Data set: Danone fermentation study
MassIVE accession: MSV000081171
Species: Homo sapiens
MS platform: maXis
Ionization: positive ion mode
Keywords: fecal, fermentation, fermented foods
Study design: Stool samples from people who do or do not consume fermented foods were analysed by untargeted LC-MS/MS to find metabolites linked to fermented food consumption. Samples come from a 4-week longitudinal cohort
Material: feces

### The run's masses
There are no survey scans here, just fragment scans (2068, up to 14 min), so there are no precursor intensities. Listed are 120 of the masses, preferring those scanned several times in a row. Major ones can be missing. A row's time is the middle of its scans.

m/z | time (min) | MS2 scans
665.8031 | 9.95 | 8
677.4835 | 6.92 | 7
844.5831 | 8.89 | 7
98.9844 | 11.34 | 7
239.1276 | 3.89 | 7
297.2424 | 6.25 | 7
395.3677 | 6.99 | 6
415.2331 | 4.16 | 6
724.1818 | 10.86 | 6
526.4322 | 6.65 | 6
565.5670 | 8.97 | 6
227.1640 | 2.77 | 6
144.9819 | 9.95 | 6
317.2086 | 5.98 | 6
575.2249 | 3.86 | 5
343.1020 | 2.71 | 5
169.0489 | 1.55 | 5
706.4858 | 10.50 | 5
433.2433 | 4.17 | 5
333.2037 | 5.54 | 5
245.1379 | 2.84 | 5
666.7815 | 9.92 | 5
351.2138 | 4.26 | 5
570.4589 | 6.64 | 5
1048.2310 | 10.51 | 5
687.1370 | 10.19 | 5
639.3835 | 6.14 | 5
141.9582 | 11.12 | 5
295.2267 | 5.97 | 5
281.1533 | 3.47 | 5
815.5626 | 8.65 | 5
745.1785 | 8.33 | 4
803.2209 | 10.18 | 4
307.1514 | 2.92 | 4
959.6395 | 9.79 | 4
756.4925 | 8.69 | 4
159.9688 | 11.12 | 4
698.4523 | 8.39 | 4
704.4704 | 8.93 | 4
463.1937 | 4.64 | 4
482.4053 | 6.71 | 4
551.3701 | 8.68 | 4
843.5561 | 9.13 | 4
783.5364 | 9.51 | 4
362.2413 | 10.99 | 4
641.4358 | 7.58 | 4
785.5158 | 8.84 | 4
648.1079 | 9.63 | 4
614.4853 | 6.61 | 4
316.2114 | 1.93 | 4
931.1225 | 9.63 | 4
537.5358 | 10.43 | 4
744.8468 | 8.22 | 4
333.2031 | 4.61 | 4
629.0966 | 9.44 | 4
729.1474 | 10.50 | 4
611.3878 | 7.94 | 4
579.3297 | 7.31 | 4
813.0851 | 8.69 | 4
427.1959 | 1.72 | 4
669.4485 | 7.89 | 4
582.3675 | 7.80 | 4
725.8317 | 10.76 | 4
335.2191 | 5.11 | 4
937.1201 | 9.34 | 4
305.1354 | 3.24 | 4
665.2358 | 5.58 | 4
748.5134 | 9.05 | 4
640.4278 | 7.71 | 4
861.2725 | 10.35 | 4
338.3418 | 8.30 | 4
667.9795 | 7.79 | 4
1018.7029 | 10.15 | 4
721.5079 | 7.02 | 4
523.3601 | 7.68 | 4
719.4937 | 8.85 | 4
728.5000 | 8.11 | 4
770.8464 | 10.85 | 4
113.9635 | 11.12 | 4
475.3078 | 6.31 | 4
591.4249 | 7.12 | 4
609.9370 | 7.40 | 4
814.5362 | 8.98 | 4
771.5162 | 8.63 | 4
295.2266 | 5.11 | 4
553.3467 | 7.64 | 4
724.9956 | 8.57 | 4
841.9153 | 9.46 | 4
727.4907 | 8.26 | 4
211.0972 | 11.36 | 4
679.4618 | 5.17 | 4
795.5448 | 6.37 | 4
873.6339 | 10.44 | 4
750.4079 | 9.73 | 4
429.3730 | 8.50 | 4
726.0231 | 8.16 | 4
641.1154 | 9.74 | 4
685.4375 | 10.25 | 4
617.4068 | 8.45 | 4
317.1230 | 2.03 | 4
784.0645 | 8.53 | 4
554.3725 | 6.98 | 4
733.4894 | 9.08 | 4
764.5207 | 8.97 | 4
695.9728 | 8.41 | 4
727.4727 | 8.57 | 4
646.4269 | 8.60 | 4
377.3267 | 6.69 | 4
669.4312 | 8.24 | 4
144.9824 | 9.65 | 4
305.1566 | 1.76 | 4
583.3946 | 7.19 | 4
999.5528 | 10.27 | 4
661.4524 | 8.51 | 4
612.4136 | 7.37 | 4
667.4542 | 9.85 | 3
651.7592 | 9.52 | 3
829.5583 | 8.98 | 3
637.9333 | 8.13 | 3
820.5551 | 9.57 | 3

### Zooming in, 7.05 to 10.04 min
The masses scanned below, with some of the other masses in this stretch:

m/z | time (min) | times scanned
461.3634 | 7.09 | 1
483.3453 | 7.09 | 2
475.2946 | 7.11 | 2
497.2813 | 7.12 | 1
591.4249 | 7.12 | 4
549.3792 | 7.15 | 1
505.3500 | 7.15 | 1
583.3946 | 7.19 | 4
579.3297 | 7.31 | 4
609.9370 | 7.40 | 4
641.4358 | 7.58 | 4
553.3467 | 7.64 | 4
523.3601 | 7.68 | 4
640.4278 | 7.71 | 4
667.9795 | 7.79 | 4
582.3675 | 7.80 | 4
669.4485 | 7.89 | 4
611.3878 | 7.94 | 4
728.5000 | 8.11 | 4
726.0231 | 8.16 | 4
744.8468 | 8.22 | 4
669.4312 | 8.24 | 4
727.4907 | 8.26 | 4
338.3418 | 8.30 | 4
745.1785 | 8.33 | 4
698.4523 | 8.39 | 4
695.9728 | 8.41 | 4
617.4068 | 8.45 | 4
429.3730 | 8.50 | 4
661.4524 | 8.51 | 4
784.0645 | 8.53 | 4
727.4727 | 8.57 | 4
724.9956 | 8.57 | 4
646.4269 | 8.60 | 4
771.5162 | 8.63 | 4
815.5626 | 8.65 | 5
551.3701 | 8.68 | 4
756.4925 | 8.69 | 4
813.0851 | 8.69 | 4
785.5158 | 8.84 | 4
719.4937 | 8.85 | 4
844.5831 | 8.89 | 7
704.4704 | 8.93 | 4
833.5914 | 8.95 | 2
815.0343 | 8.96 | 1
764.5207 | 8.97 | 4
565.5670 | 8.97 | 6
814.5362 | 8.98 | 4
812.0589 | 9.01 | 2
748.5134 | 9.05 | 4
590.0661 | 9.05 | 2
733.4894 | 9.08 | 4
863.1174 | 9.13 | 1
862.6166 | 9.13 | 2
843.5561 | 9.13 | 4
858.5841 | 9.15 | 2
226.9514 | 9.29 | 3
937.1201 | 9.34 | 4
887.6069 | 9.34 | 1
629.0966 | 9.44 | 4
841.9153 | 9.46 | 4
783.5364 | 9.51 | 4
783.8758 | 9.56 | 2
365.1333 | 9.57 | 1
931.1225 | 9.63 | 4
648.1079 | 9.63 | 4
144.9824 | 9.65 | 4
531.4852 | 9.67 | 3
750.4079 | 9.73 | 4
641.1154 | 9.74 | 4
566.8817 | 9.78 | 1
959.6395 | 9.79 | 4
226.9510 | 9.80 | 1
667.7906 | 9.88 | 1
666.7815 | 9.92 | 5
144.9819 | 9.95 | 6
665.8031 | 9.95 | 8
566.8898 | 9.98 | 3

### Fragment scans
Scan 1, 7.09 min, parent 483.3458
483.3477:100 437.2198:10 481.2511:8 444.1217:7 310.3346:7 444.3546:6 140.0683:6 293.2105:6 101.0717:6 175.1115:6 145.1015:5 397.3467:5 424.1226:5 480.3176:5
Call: Ion formula probably C31H47O4+. A better scan would help confirm this.

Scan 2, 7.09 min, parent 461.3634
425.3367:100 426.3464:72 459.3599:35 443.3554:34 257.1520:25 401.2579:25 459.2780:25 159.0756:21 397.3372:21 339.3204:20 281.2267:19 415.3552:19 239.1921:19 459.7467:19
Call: Ion formula probably C29H49O4+.

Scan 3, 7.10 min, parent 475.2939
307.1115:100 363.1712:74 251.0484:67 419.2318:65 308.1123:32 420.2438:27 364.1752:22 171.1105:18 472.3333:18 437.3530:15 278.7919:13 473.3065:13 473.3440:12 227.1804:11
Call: Assigned product ions: 419.2318 C24H32N2NaO3+, 227.1804 C17H23+, 171.1105 C6H16N2NaO2+. Ion formula probably C28H40N2NaO3+.

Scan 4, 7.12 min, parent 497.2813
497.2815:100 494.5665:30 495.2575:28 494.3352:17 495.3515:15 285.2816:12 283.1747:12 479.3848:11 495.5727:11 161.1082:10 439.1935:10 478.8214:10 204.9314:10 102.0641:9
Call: Ion formula probably C28H43NaO4P+. Another ion of the same compound would help confirm this.

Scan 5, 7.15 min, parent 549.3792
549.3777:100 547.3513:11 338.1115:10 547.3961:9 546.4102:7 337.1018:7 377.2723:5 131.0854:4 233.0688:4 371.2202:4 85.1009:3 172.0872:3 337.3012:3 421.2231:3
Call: Ion formula probably C32H53O7+. A better scan would help confirm this.

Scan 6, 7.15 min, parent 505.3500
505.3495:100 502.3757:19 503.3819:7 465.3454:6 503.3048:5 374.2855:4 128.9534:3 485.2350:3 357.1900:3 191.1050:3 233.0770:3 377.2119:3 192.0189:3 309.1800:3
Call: Ion formula probably C30H49O6+. A better scan would help confirm this.

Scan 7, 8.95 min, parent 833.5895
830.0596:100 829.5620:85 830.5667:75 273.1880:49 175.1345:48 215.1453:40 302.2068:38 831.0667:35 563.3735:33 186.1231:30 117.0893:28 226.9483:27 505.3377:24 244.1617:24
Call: Unknown.

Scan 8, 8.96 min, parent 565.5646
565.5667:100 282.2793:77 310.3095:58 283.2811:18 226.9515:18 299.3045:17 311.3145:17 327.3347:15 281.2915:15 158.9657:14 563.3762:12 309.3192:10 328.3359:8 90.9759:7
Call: [M+H]+ of C36H72N2O2; probably N-[2-(hexadecanoylamino)ethyl]octadecanamide, CCCCCCCCCCCCCCCCCC(=O)NCCNC(=O)CCCCCCCCCCCCCCC or a near isomer. Likely class: Fatty Acyls.

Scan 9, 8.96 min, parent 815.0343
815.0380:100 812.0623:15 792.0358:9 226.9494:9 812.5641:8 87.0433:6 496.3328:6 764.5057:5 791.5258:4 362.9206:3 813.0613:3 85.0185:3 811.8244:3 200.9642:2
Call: Low-mass fragments fit 87.0433 C4H7O2+.

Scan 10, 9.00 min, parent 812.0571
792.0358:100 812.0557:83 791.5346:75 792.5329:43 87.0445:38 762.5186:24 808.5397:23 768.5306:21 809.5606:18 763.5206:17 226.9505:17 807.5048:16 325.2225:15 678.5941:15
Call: Low-mass fragments fit 87.0445 C4H7O2+.

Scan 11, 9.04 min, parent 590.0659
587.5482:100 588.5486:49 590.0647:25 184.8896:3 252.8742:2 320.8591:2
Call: Reads as inorganic or metal-containing ion. A better scan would help confirm this.

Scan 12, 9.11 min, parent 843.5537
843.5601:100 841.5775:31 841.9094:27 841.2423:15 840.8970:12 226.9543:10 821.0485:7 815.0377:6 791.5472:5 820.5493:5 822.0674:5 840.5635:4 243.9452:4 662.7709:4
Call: No confident match or formula.

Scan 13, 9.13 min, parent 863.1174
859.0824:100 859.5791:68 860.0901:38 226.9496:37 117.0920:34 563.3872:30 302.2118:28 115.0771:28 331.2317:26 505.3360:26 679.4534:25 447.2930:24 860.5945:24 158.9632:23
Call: Not annotated.

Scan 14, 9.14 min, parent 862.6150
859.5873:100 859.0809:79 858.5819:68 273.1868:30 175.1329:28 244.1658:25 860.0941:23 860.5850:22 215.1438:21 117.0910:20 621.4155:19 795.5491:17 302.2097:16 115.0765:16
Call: Low-mass fragments fit 117.0910 C6H13O2+.

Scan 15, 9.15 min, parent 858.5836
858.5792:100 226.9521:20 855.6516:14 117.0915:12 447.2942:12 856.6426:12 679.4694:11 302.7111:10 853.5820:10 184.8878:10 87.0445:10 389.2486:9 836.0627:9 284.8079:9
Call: Low-mass fragments fit 117.0915 C6H13O2+, 87.0445 C4H7O2+.

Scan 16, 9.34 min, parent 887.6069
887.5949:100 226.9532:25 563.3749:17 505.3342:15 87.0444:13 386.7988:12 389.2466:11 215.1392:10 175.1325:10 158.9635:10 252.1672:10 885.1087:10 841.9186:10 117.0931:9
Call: Low-mass fragments fit 87.0444 C4H7O2+.

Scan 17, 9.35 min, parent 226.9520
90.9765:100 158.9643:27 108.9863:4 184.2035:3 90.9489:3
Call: Reads as salt cluster ion.

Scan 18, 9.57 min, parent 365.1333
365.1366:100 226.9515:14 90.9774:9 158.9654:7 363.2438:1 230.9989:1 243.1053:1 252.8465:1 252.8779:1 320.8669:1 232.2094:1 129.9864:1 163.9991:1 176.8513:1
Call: Ion formula probably C20H22NaO5+. A better scan would help confirm this.

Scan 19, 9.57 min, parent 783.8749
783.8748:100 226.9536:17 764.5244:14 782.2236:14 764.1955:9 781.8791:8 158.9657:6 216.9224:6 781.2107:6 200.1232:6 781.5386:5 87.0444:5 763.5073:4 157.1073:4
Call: Low-mass fragments fit 157.1073 C6H13N4O+, 87.0444 C4H7O2+.

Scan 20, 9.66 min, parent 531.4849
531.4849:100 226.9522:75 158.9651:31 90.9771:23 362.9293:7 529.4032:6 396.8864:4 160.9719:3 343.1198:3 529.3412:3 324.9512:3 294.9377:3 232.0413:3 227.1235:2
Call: Composition C32H64N2NaO2+; not identified further. Another ion of the same compound would help confirm this.

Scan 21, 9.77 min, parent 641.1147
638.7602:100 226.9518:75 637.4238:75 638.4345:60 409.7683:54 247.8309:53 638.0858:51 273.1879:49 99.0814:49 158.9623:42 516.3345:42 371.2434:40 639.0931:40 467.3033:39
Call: Ion formula probably C30H25O16+. A better scan would help confirm this. Some main peaks are unassigned, so the spectrum may be mixed.

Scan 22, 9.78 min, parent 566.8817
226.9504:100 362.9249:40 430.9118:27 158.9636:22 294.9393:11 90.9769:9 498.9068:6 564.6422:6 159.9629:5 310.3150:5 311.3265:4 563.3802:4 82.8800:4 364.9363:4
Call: Reads as inorganic or metal-containing ion.

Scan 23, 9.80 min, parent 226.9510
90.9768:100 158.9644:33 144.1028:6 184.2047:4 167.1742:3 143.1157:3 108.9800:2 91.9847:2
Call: Reads as salt cluster ion.

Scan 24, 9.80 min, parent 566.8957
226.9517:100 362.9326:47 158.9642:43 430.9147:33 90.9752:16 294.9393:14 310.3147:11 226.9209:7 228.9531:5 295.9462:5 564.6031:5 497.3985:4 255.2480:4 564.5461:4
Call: Reads as inorganic or metal-containing ion.

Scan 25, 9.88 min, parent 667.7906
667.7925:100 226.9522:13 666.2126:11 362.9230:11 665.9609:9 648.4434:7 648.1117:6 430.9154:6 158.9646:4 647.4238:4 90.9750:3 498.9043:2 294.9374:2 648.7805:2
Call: Reads as inorganic or metal-containing ion.

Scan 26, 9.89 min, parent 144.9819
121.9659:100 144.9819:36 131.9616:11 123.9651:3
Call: Reads as inorganic or metal-containing ion.

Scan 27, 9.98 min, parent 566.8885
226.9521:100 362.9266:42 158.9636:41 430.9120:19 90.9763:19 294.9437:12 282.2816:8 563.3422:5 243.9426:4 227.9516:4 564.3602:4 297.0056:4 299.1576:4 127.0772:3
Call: Reads as salt cluster ion.

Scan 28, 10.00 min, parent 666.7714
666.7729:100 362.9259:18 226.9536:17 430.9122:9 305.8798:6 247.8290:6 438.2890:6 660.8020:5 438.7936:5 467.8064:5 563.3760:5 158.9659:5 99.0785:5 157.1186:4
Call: Reads as inorganic or metal-containing ion. A better scan would help confirm this.

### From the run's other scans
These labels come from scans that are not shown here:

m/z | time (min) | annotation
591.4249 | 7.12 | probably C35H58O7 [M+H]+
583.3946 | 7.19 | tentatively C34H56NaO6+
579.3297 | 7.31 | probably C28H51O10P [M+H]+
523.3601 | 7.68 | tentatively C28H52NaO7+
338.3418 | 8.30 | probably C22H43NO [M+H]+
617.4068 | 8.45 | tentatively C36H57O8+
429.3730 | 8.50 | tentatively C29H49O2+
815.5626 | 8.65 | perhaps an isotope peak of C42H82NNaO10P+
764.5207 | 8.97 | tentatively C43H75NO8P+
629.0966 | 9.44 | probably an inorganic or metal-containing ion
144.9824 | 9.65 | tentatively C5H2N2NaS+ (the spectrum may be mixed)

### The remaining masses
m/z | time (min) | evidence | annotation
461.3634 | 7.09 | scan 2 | tentatively C29H49O4+
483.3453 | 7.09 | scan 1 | tentatively C31H47O4+
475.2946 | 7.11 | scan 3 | tentatively C28H40N2NaO3+
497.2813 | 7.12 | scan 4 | tentatively C28H43NaO4P+
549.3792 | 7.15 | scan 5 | tentatively C32H53O7+
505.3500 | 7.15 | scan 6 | tentatively C30H49O6+
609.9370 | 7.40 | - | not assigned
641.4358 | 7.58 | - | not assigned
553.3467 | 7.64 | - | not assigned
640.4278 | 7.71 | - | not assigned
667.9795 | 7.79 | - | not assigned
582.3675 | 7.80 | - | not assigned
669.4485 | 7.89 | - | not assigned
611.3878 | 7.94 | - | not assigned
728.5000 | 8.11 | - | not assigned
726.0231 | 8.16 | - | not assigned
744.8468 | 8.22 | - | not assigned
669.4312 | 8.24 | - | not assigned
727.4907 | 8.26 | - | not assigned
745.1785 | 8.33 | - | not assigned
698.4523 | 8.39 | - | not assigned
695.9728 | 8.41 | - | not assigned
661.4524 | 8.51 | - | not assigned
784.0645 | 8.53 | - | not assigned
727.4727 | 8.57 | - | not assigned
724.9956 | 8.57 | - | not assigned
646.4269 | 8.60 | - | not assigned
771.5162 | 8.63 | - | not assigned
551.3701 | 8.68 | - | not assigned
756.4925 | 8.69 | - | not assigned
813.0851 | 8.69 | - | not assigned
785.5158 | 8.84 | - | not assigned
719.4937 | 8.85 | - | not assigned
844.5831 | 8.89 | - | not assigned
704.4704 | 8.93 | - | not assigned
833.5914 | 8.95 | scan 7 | not assigned
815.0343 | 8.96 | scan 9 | not assigned
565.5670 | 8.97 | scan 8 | likely N-[2-(hexadecanoylamino)ethyl]octadecanamide or an isomer, C36H72N2O2 [M+H]+, usually a lab contaminant
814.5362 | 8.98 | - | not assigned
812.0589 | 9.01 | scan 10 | not assigned
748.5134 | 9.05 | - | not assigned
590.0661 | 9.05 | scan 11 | probably an inorganic or metal-containing ion
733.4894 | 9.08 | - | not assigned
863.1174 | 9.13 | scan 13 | not assigned
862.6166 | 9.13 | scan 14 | not assigned
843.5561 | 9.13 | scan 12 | not assigned
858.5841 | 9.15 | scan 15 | not assigned
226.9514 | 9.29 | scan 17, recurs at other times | probably a salt cluster ion (perhaps background, or a peak's tail)
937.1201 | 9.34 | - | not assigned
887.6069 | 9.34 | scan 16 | not assigned
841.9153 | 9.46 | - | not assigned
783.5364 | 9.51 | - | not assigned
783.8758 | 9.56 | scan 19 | not assigned
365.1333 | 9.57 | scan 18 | tentatively C20H22NaO5+
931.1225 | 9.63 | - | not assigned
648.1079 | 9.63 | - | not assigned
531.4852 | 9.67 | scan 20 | probably C32H64N2NaO2+
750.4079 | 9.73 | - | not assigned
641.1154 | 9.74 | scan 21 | tentatively C30H25O16+ (the spectrum may be mixed)
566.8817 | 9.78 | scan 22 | probably an inorganic or metal-containing ion
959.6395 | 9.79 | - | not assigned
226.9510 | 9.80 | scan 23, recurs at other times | probably a salt cluster ion (perhaps background, or a peak's tail)
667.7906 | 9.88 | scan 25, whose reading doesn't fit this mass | not assigned
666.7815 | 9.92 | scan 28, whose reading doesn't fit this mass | not assigned
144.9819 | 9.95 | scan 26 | probably an inorganic or metal-containing ion
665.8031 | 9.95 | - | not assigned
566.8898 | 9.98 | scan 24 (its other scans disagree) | probably an inorganic or metal-containing ion